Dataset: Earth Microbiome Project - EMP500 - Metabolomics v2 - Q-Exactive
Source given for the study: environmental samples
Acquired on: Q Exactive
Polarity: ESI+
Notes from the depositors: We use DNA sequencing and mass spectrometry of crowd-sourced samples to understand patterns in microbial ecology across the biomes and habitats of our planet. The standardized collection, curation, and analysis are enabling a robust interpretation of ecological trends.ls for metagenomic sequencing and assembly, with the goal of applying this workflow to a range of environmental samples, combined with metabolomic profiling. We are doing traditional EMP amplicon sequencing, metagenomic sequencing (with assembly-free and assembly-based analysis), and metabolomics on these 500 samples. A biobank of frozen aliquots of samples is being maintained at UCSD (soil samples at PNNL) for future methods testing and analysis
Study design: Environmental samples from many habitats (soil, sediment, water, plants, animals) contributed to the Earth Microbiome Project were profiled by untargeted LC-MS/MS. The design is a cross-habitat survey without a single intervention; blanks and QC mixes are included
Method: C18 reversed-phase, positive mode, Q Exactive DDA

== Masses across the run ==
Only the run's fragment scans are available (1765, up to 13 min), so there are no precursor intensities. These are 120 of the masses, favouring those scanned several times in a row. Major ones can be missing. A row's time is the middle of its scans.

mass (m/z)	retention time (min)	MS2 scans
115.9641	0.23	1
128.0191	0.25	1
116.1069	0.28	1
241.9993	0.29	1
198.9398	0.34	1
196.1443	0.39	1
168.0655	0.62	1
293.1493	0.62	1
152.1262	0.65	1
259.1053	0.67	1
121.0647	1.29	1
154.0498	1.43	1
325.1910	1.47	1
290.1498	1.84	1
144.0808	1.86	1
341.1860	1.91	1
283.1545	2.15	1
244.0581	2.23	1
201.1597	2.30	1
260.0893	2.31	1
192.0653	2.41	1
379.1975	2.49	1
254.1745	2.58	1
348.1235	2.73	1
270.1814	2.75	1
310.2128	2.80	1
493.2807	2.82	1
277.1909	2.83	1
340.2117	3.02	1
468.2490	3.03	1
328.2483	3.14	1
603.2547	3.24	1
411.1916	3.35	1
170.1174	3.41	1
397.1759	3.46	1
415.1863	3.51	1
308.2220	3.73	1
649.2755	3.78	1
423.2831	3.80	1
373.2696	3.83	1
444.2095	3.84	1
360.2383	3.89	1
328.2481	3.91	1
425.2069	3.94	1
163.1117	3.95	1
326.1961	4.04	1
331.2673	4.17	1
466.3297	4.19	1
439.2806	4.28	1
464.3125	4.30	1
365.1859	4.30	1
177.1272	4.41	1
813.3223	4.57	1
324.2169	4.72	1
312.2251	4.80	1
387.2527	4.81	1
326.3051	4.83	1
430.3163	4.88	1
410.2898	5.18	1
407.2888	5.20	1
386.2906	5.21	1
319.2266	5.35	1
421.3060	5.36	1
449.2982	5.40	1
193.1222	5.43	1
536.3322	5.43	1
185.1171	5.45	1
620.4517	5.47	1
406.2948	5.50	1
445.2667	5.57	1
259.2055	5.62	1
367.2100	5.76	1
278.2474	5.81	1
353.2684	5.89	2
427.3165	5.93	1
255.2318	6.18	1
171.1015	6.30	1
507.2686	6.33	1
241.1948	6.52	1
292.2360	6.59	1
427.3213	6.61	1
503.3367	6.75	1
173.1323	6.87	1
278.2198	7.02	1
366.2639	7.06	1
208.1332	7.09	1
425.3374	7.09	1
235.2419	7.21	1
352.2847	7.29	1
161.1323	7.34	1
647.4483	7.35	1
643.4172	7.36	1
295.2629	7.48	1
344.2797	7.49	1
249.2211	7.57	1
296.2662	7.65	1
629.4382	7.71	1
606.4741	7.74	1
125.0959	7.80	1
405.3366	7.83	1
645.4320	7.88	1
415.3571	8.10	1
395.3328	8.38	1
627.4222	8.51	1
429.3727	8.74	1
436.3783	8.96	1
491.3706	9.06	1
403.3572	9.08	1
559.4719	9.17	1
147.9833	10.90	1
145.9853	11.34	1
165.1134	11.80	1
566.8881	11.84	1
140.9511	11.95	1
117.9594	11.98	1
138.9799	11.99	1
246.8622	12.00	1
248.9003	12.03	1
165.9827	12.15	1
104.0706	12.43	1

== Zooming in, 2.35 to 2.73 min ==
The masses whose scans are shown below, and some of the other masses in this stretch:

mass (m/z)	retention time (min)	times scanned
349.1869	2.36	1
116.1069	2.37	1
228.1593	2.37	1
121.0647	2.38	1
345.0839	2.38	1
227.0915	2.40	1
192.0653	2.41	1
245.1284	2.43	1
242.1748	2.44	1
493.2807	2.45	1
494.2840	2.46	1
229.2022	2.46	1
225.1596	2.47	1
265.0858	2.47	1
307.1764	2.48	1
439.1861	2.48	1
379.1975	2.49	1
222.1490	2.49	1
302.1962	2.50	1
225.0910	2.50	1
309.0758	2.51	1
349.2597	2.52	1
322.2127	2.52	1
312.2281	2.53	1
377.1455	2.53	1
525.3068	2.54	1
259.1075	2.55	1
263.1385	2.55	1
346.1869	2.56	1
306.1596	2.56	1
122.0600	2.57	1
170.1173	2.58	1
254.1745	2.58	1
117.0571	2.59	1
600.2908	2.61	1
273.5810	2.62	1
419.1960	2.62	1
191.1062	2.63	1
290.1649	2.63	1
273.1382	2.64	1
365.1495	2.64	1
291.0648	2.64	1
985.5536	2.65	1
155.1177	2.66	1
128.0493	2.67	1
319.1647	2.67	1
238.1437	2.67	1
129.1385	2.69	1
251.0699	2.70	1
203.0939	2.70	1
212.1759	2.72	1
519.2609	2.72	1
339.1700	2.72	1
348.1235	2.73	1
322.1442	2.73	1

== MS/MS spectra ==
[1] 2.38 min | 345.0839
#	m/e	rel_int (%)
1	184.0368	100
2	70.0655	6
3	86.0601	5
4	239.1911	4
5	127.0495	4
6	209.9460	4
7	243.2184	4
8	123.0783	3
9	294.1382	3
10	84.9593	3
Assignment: Tentative composition C18H14N2NaO4+. This ion alone may not settle the call. Confidence 0.73.
Fragment ions:
184.0368 C9H7NNaO2+ (loss of C9H7NO2)
127.0495 C5H7N2O2+
86.0601 C4H8NO+
70.0655 C4H8N+

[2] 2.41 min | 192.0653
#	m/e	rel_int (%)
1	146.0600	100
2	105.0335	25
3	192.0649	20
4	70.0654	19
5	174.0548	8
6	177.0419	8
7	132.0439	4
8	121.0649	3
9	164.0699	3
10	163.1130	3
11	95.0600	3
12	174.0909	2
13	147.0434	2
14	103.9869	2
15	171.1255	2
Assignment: [M+H]+ of C10H9NO3; best candidate, uncertain: (2-oxo-2,3-dihydro-1H-indol-3-yl)acetic acid, O=C(O)CC1C(O)=Nc2ccccc21. Confidence 0.56.
Chance of each structure for C10H9NO3 [M+H]+:
(2-oxo-2,3-dihydro-1H-indol-3-yl)acetic acid, O=C(O)CC1C(O)=Nc2ccccc21: 0.56
5-hydroxyindole-3-acetic acid, O=C(O)Cc1c[nH]c2ccc(O)cc12: 0.05
other: 0.39
Fragment ions:
192.0649 C10H10NO3+ (precursor)
174.0548 C10H8NO2+ (loss of H2O)
146.0600 C9H8NO+ (loss of CH2O2)
105.0335 C7H5O+ (loss of C3H5NO2)

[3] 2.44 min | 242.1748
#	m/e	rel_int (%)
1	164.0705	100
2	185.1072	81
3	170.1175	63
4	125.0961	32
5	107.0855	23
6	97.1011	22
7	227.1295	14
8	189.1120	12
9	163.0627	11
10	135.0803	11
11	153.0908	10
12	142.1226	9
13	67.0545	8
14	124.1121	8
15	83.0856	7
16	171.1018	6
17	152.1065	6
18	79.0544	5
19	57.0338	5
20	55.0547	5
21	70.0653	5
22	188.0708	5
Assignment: Tentative composition C13H24NO3+. Much of the strong signal is not assigned to this ion.

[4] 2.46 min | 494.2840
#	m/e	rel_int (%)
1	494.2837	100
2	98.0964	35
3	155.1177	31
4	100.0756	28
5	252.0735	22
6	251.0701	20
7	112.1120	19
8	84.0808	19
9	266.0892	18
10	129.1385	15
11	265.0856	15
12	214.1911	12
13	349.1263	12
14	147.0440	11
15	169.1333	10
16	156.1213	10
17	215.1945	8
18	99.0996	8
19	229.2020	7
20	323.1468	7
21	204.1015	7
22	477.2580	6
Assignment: C28H37N4O4+; most likely C28H36N4O4 as [M+H]+. No structure assigned. What was isolated is the M+1 isotope of that ion. Confidence 0.89.

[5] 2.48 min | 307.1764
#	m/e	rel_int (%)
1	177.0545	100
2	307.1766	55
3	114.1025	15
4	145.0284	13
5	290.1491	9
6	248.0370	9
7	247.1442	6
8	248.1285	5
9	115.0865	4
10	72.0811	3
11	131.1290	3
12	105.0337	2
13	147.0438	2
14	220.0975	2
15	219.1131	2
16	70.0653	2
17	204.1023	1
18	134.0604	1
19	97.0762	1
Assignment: Formula C15H22N4O3, ion [M+H]+. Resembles Feruloyl agmatine (COc1cc(C=CC(=O)NCCCCN=C(N)N)ccc1O) but not peak for peak; possibly an isomer.
Fragment ions:
307.1766 C15H23N4O3+ (precursor)
177.0545 C10H9O3+ (loss of C5H14N4)
145.0284 C9H5O2+ (loss of C6H18N4O)
131.1290 C5H15N4+ (loss of C10H8O3)
114.1025 C5H12N3+ (loss of C10H11NO3)
72.0811 C4H10N+

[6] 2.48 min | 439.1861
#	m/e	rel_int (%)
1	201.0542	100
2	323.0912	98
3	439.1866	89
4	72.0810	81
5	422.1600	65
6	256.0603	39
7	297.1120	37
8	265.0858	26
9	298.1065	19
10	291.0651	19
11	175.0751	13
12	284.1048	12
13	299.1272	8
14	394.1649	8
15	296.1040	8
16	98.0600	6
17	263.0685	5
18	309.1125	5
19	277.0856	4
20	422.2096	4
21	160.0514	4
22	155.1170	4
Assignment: Tentative composition C24H27N2O6+. Confidence 0.88.
Fragment ions:
439.1866 C24H27N2O6+ (precursor)
422.1600 C24H24NO6+ (loss of NH3)
394.1649 C23H24NO5+ (loss of CH3NO)
323.0912 C19H15O5+ (loss of C5H12N2O)
309.1125 C19H17O4+ (loss of C5H10N2O2)
299.1272 C18H19O4+ (loss of C6H8N2O2)
298.1065 C17H16NO4+ (loss of C7H11NO2)
297.1120 C18H17O4+ (loss of C6H10N2O2)
291.0651 C18H11O4+ (loss of C6H16N2O2)
284.1048 C17H16O4+•
265.0858 C17H13O3+ (loss of C7H14N2O3)
256.0603 C14H10NO4+ (loss of C10H17NO2)
201.0542 C12H9O3+
175.0751 C11H11O2+
98.0600 C5H8NO+
72.0810 C4H10N+

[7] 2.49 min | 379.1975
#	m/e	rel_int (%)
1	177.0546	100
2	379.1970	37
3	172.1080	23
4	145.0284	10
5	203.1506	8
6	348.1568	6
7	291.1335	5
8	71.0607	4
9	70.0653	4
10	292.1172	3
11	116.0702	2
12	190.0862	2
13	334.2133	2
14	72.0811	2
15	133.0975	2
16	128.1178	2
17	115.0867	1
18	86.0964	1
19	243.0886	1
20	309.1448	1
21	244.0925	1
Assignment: C18H27N4O5+; most likely C18H26N4O5 as [M+H]+. No structure assigned. Confidence 0.90.
Fragment ions:
379.1970 C18H27N4O5+ (precursor)
291.1335 C15H19N2O4+ (loss of C3H8N2O)
203.1506 C8H19N4O2+ (loss of C10H8O3)
177.0546 C10H9O3+
172.1080 C7H14N3O2+
145.0284 C9H5O2+
71.0607 C3H7N2+

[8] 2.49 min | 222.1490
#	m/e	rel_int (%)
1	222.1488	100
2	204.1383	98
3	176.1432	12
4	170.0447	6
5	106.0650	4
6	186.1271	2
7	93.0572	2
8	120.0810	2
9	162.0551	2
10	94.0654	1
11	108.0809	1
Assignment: Ion formula C13H20NO2+; adduct and structure open. Confidence 1.00.
Fragment ions:
222.1488 C13H20NO2+ (precursor)
204.1383 C13H18NO+ (loss of H2O)
176.1432 C12H18N+ (loss of CH2O2)
106.0650 C7H8N+ (loss of C6H12O2)

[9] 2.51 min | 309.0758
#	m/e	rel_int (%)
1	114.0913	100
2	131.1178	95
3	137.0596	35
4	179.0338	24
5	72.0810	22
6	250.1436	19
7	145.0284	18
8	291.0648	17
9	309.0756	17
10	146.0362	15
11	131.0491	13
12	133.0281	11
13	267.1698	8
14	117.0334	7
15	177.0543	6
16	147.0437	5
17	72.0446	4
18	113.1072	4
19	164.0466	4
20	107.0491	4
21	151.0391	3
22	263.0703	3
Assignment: Tentative composition C18H13O5+. The call may need more than this one scan. Much of the strong signal is not assigned to this ion.

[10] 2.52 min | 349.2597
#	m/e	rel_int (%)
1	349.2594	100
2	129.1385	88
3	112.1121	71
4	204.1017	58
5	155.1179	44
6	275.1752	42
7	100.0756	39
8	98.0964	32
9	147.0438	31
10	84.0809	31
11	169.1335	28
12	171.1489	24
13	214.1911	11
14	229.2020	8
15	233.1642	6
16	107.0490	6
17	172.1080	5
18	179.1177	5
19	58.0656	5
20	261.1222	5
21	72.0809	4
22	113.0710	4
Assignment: Tentative composition C19H33N4O2+. Confidence 0.61.
Fragment ions:
349.2594 C19H33N4O2+ (precursor)
275.1752 C16H23N2O2+ (loss of C3H10N2)
233.1642 C14H21N2O+ (loss of C5H12N2O)
229.2020 C11H25N4O+ (loss of C8H8O)
214.1911 C11H24N3O+ (loss of C8H9NO)
204.1017 C12H14NO2+ (loss of C7H19N3)
179.1177 C10H15N2O+ (loss of C9H18N2O)
172.1080 C7H14N3O2+ (loss of C12H19N)
171.1489 C9H19N2O+ (loss of C10H14N2O)
169.1335 C9H17N2O+ (loss of C10H16N2O)
155.1179 C8H15N2O+ (loss of C11H18N2O)
147.0438 C9H7O2+
129.1385 C7H17N2+
113.0710 C5H9N2O+
112.1121 C7H14N+
107.0490 C7H7O+
100.0756 C5H10NO+
98.0964 C6H12N+
84.0809 C5H10N+
72.0809 C4H10N+
58.0656 C3H8N+

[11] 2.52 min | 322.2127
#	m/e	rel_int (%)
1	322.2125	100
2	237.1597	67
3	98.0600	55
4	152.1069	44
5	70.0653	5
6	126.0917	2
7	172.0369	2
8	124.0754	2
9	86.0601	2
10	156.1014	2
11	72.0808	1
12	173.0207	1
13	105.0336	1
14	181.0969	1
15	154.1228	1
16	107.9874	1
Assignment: C17H28N3O3+; most likely C17H27N3O3 as [M+H]+. No structure assigned. Confidence 0.73.
Fragment ions:
322.2125 C17H28N3O3+ (precursor)
237.1597 C13H21N2O2+ (loss of C4H7NO)
152.1069 C9H14NO+ (loss of C8H14N2O2)
98.0600 C5H8NO+
70.0653 C4H8N+

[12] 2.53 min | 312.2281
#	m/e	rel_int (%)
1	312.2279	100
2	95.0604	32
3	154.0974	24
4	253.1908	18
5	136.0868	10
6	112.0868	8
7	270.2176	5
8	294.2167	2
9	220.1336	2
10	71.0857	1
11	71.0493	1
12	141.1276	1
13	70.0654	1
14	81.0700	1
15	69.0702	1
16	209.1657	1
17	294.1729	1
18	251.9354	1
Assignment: C16H30N3O3+; most likely C16H29N3O3 as [M+H]+. No structure assigned. Confidence 0.77.
Chance of each structure for C16H29N3O3 [M+H]+:
CCCCCC(O)C(CCO)n1cnc(CCNC(C)=O)c1 (in silico): 0.17
other: 0.83
Fragment ions:
312.2279 C16H30N3O3+ (precursor)
294.2167 C16H28N3O2+ (loss of H2O)
270.2176 C14H28N3O2+ (loss of C2H2O)
253.1908 C14H25N2O2+ (loss of C2H5NO)
220.1336 C13H18NO2+
154.0974 C7H12N3O+ (loss of C9H18O2)
136.0868 C7H10N3+ (loss of C9H20O3)
112.0868 C5H10N3+
95.0604 C5H7N2+
71.0857 C5H11+

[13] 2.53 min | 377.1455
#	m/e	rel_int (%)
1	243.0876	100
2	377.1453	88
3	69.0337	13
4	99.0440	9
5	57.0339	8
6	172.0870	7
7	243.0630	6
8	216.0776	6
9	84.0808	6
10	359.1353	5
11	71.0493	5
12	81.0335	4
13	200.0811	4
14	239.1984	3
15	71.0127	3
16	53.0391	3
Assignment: C17H20N4O6, seen as [M+H]+. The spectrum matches Riboflavin, Cc1cc2nc3c(=O)[nH]c(=O)nc-3n(CC(O)C(O)C(O)CO)c2cc1C (MSI level 2).
Fragment ions:
377.1453 C17H21N4O6+ (precursor)
359.1353 C17H19N4O5+ (loss of H2O)
243.0876 C12H11N4O2+ (loss of C5H10O4)
200.0811 C11H10N3O+ (loss of C6H11NO5)
172.0870 C10H10N3+
99.0440 C5H7O2+
81.0335 C5H5O+
71.0493 C4H7O+
71.0127 C3H3O2+
69.0337 C4H5O+
57.0339 C3H5O+

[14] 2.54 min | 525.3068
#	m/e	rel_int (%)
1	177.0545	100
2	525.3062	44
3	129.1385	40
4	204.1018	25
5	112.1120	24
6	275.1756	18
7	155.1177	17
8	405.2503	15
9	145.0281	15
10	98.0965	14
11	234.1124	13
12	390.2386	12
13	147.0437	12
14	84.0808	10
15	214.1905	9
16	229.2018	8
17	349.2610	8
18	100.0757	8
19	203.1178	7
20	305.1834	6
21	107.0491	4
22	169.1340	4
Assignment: C29H41N4O5+; most likely C29H40N4O5 as [M+H]+. No structure assigned. Confidence 0.99.
Chance of each structure for C29H40N4O5 [M+H]+:
COc1cc(C=CC(=O)N(CCCNCCCCNCCCN)C(=O)C=Cc2ccc(O)cc2)ccc1O: 0.16
COc1cc(C=CC(=O)N2CCCCNCCCNC(c3ccc(O)cc3)CC(=O)NCCC2)ccc1O (in silico): 0.09
other: 0.75
Fragment ions:
525.3062 C29H41N4O5+ (precursor)
405.2503 C21H33N4O4+ (loss of C8H8O)
390.2386 C21H32N3O4+ (loss of C8H9NO)
275.1756 C16H23N2O2+
234.1124 C13H16NO3+
229.2018 C11H25N4O+
214.1905 C11H24N3O+
204.1018 C12H14NO2+
203.1178 C12H15N2O+
177.0545 C10H9O3+
155.1177 C8H15N2O+
147.0437 C9H7O2+
145.0281 C9H5O2+
129.1385 C7H17N2+
112.1120 C7H14N+
100.0757 C5H10NO+
98.0965 C6H12N+
84.0808 C5H10N+

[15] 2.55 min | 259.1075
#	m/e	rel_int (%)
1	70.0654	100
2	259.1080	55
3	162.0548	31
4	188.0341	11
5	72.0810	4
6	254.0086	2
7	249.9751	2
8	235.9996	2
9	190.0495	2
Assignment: C14H15N2O3+; most likely C14H14N2O3 as [M+H]+. No structure assigned. Confidence 0.96.
Chance of each structure for C14H14N2O3 [M+H]+:
N-(2-oxochromen-6-yl)pyrrolidine-2-carboxamide, O=C(Nc1ccc2oc(=O)ccc2c1)C1CCCN1: 0.47
other: 0.53
Fragment ions:
259.1080 C14H15N2O3+ (precursor)
188.0341 C10H6NO3+ (loss of C4H9N)
162.0548 C9H8NO2+ (loss of C5H7NO)
70.0654 C4H8N+ (loss of C10H7NO3)

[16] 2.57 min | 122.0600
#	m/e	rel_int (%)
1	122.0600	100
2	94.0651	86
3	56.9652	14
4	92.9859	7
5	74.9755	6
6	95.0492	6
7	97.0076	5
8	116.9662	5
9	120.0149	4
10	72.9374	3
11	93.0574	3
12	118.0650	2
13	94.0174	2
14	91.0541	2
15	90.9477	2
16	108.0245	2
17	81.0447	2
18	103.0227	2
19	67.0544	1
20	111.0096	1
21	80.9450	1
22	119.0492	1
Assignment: C7H8NO+; most likely C7H7NO as [M+H]+. No structure assigned. Confidence 0.90.
Chance of each structure for C7H7NO [M+H]+:
Formanilide, O=CNc1ccccc1: 0.10
4-Aminobenzaldehyde, Nc1ccc(C=O)cc1: 0.05
other: 0.85
Fragment ions:
122.0600 C7H8NO+ (precursor)
95.0492 C6H7O+ (loss of HCN)
94.0651 C6H8N+ (loss of CO)

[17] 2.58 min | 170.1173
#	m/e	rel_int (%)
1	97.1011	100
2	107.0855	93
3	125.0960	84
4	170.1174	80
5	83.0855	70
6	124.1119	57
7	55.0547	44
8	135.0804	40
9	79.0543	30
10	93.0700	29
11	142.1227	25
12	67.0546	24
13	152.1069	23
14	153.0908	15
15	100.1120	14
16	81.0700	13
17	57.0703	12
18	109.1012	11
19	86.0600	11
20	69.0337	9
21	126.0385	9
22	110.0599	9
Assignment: Ion formula C9H16NO2+; adduct and structure open. Confidence 1.00.
Chance of each structure for C9H17NO3 [M+H-H2O]+:
9-amino-9-oxononanoic acid, NC(=O)CCCCCCCC(=O)O: 0.10
other: 0.90
Fragment ions:
170.1174 C9H16NO2+ (precursor)
153.0908 C9H13O2+ (loss of NH3)
152.1069 C9H14NO+ (loss of H2O)
142.1227 C8H16NO+ (loss of CO)
135.0804 C9H11O+ (loss of H2O + NH3)
125.0960 C8H13O+ (loss of CH3NO)
124.1119 C8H14N+ (loss of CH2O2)
110.0599 C6H8NO+ (loss of C3H8O)
109.1012 C8H13+ (loss of CH3NO2)
107.0855 C8H11+ (loss of CH5NO2)
100.1120 C6H14N+ (loss of C3H2O2)
97.1011 C7H13+ (loss of C2H3NO2)
93.0700 C7H9+ (loss of C2H7NO2)
86.0600 C4H8NO+ (loss of C5H8O)
83.0855 C6H11+ (loss of C3H5NO2)
81.0700 C6H9+ (loss of C3H7NO2)
79.0543 C6H7+ (loss of C3H9NO2)
69.0337 C4H5O+ (loss of C5H11NO)
67.0546 C5H7+ (loss of C4H9NO2)
57.0703 C4H9+ (loss of C5H7NO2)
55.0547 C4H7+ (loss of C5H9NO2)

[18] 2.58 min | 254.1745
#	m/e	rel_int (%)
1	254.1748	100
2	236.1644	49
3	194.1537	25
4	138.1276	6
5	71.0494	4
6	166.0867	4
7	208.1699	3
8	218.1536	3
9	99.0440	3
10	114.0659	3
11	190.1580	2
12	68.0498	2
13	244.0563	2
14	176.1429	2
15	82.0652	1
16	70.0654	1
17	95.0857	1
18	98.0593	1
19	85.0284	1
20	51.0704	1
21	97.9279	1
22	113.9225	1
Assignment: Ion formula C14H24NO3+; adduct and structure open. Confidence 0.93.
Chance of each structure for C14H23NO3 [M+H]+:
Myxofacycline B, CCCCCCCc1cc(CCCC(=O)O)no1: 0.15
other: 0.85
Fragment ions:
254.1748 C14H24NO3+ (precursor)
236.1644 C14H22NO2+ (loss of H2O)
218.1536 C14H20NO+ (loss of 2 H2O)
208.1699 C13H22NO+ (loss of CH2O2)
194.1537 C12H20NO+ (loss of C2H4O2)
190.1580 C13H20N+ (loss of CH2O2 + H2O)
166.0867 C9H12NO2+ (loss of C5H12O)
138.1276 C9H16N+ (loss of C5H8O3)
99.0440 C5H7O2+ (loss of C9H17NO)
71.0494 C4H7O+ (loss of C10H17NO2)
68.0498 C4H6N+ (loss of C10H18O3)

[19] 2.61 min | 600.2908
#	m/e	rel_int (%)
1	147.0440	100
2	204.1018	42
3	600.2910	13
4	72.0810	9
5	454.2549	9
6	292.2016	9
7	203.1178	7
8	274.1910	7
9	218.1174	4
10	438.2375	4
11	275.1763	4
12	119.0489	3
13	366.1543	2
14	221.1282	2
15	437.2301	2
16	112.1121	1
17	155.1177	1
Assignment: C31H42N3O9+; most likely C31H41N3O9 as [M+H]+. No structure assigned. Confidence 0.99.
Fragment ions:
600.2910 C31H42N3O9+ (precursor)
454.2549 C22H36N3O7+ (loss of C9H6O2)
438.2375 C25H32N3O4+ (loss of C6H10O5)
292.2016 C16H26N3O2+
274.1910 C16H24N3O+
218.1174 C13H16NO2+
204.1018 C12H14NO2+
203.1178 C12H15N2O+
147.0440 C9H7O2+
72.0810 C4H10N+

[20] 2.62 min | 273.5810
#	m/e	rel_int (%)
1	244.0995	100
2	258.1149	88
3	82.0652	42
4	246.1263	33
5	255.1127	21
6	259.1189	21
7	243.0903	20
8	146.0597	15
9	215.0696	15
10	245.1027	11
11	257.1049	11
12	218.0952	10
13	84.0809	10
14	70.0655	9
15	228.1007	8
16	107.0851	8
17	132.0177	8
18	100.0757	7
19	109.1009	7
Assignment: By mass alone: 70.0655 C4H8N+. No formula scored well. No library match.

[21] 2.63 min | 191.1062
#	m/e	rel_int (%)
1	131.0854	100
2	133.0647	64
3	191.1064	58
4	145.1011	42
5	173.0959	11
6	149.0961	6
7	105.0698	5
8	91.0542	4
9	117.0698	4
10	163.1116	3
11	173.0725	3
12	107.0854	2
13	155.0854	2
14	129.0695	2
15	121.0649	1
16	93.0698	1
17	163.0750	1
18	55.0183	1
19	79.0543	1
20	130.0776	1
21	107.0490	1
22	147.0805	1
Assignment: Ion formula C12H15O2+; adduct and structure open. Confidence 1.00.
Chance of each structure for C12H16O3 [M+H-H2O]+:
CC(=O)CCCC=CC1CC=CC(=O)O1 (in silico): 0.04
1-[(2R,5S)-5-(furan-3-yl)-2-methyloxolan-2-yl]propan-2-one, CC(=O)CC1(C)CCC(c2ccoc2)O1: 0.04
2-[4-oxo-5-[(Z)-pent-2-enyl]cyclopent-2-en-1-yl]acetic acid, CCC=CCC1C(=O)C=CC1CC(=O)O: 0.04
other: 0.88
Fragment ions:
191.1064 C12H15O2+ (precursor)
173.0959 C12H13O+ (loss of H2O)
149.0961 C10H13O+ (loss of C2H2O)
145.1011 C11H13+ (loss of CH2O2)
133.0647 C9H9O+ (loss of C3H6O)
131.0854 C10H11+ (loss of C2H4O2)
105.0698 C8H9+ (loss of C4H6O2)
91.0542 C7H7+ (loss of C5H8O2)

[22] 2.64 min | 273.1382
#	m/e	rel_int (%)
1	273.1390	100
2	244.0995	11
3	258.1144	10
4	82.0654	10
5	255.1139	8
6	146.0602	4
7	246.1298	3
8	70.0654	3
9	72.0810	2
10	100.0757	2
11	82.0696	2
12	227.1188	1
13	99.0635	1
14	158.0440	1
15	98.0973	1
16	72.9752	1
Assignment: Tentative composition C19H17N2+. This ion alone may not settle the call. Confidence 0.86.
Fragment ions:
273.1390 C19H17N2+ (precursor)
258.1144 C18H14N2+•
244.0995 C17H12N2+•
82.0654 C5H8N+ (loss of C14H9N)
70.0654 C4H8N+

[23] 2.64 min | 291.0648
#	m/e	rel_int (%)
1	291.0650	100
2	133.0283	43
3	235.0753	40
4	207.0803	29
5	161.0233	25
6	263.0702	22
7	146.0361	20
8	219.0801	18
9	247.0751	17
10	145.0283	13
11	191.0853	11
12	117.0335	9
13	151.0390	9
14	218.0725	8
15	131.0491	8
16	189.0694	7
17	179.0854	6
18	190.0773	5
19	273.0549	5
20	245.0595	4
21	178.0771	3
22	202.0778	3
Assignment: Ion formula C18H11O4+; adduct and structure open. Confidence 0.99.
Fragment ions:
291.0650 C18H11O4+ (precursor)
263.0702 C17H11O3+ (loss of CO)
247.0751 C17H11O2+ (loss of CO2)
245.0595 C17H9O2+ (loss of CH2O2)
235.0753 C16H11O2+ (loss of C2O2)
219.0801 C16H11O+ (loss of C2O3)
218.0725 C16H10O+•
207.0803 C15H11O+ (loss of C3O3)
191.0853 C15H11+ (loss of C3O4)
190.0773 C15H10+•
189.0694 C15H9+ (loss of C3H2O4)
161.0233 C9H5O3+ (loss of C9H6O)
146.0361 C9H6O2+•
145.0283 C9H5O2+ (loss of C9H6O2)
133.0283 C8H5O2+ (loss of C10H6O2)
117.0335 C8H5O+ (loss of C10H6O3)

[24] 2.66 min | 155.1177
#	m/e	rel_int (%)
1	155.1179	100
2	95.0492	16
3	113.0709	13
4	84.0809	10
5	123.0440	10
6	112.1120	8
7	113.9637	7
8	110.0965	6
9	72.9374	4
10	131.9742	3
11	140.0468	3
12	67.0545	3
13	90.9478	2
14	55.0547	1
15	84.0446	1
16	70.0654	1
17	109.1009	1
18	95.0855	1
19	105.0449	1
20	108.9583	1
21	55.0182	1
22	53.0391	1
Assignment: Ion formula C8H15N2O+; adduct and structure open. Confidence 0.98.
Fragment ions:
155.1179 C8H15N2O+ (precursor)
113.0709 C5H9N2O+ (loss of C3H6)
112.1120 C7H14N+ (loss of HNCO)
110.0965 C7H12N+ (loss of CH3NO)
95.0855 C7H11+ (loss of CH4N2O)
95.0492 C6H7O+ (loss of C2H8N2)
84.0809 C5H10N+ (loss of C3H5NO)
84.0446 C4H6NO+ (loss of C4H9N)
70.0654 C4H8N+ (loss of C4H7NO)
67.0545 C5H7+ (loss of C3H8N2O)
55.0547 C4H7+ (loss of C4H8N2O)

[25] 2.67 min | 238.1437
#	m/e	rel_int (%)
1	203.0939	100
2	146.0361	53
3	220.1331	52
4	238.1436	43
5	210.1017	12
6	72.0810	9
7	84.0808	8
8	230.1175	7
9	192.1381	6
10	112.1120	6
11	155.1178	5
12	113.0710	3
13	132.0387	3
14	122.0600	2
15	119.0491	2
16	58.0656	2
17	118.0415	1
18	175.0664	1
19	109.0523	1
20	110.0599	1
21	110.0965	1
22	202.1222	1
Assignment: C13H20NO3+; most likely C13H19NO3 as [M+H]+. No structure assigned.

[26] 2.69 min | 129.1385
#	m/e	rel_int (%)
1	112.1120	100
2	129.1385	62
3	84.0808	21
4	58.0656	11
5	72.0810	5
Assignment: C7H17N2+; most likely C7H16N2 as [M+H]+. No structure assigned. Confidence 0.93.
Chance of each structure for C7H16N2 [M+H]+:
3-pyrrolidin-1-ylpropan-1-amine, NCCCN1CCCC1: 0.23
other: 0.77
Fragment ions:
129.1385 C7H17N2+ (precursor)
112.1120 C7H14N+ (loss of NH3)
84.0808 C5H10N+ (loss of C2H7N)
72.0810 C4H10N+ (loss of C3H7N)
58.0656 C3H8N+ (loss of C4H9N)

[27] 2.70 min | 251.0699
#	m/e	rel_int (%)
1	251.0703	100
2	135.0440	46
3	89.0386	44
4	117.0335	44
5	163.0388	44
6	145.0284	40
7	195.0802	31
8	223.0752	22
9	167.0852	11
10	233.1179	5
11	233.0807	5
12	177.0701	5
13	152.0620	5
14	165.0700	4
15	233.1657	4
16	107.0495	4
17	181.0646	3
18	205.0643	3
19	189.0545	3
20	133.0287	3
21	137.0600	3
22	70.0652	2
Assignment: Ion formula C16H11O3+; adduct and structure open. Confidence 0.97.
Fragment ions:
251.0703 C16H11O3+ (precursor)
223.0752 C15H11O2+ (loss of CO)
205.0643 C15H9O+ (loss of CH2O2)
195.0802 C14H11O+ (loss of C2O2)
181.0646 C13H9O+ (loss of C3H2O2)
177.0701 C14H9+ (loss of C2H2O3)
167.0852 C13H11+ (loss of C3O3)
165.0700 C13H9+ (loss of C3H2O3)
163.0388 C9H7O3+ (loss of C7H4)
145.0284 C9H5O2+ (loss of C7H6O)
135.0440 C8H7O2+ (loss of C8H4O)
133.0287 C8H5O2+ (loss of C8H6O)
117.0335 C8H5O+ (loss of C8H6O2)
89.0386 C7H5+ (loss of C9H6O3)

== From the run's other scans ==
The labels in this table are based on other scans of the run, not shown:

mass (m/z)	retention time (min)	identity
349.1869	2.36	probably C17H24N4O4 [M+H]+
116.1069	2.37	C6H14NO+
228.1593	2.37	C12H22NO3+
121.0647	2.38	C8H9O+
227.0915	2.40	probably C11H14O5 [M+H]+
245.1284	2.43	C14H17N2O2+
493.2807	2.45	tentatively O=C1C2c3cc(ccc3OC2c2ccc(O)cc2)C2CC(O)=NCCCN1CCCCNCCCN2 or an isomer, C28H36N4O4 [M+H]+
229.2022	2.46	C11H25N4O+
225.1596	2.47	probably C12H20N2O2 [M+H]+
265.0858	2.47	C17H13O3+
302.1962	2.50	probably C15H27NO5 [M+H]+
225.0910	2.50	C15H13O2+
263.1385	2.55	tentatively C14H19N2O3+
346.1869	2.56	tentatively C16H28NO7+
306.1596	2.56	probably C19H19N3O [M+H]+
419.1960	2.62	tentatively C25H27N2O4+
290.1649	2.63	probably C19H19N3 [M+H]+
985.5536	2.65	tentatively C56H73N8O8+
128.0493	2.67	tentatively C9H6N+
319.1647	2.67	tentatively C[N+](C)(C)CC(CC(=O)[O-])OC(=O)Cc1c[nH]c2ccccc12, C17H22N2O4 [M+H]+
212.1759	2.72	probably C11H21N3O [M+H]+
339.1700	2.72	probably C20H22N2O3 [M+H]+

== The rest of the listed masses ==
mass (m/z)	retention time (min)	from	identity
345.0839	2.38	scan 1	tentatively C18H14N2NaO4+
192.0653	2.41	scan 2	tentatively (2-oxo-2,3-dihydro-1H-indol-3-yl)acetic acid, C10H9NO3 [M+H]+
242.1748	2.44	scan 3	tentatively C13H24NO3+ (the spectrum may be mixed)
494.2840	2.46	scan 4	perhaps an isotope peak of C28H37N4O4+
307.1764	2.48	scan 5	tentatively Feruloyl agmatine or an isomer, C15H22N4O3 [M+H]+
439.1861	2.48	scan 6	tentatively C24H27N2O6+
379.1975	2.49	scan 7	probably C18H26N4O5 [M+H]+
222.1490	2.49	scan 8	C13H20NO2+
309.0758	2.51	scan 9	tentatively C18H13O5+ (the spectrum may be mixed)
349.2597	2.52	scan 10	tentatively C19H33N4O2+
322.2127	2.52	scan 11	probably C17H27N3O3 [M+H]+
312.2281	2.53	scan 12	probably C16H29N3O3 [M+H]+
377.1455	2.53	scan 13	putatively Riboflavin, C17H20N4O6 [M+H]+
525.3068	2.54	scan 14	probably C29H40N4O5 [M+H]+
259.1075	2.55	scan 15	probably C14H14N2O3 [M+H]+
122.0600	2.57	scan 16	probably C7H7NO [M+H]+
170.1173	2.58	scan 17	C9H16NO2+
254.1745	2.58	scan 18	C14H24NO3+
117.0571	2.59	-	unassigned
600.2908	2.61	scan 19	probably C31H41N3O9 [M+H]+
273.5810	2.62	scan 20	unassigned
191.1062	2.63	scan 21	C12H15O2+
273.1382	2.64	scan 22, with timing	probably [M+H-NH3]+ of the molecule that gives 290.1649 (C19H19N3)
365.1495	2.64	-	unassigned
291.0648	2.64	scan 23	C18H11O4+
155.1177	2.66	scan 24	C8H15N2O+
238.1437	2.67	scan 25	probably C13H19NO3 [M+H]+
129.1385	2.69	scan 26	probably C7H16N2 [M+H]+
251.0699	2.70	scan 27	C16H11O3+
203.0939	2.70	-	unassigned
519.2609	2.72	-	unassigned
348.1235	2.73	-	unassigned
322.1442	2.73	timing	probably [M+H-NH3]+ of the molecule that gives 339.1700 (C20H22N2O3)

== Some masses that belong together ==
- At 2.63 min, 2 masses probably come from one molecule, C19H19N3: 290.1649 [M+H]+ and 273.1382 [M+H-NH3]+.
- At 2.72 min, 2 masses probably come from one molecule, C20H22N2O3: 339.1700 [M+H]+ and 322.1442 [M+H-NH3]+.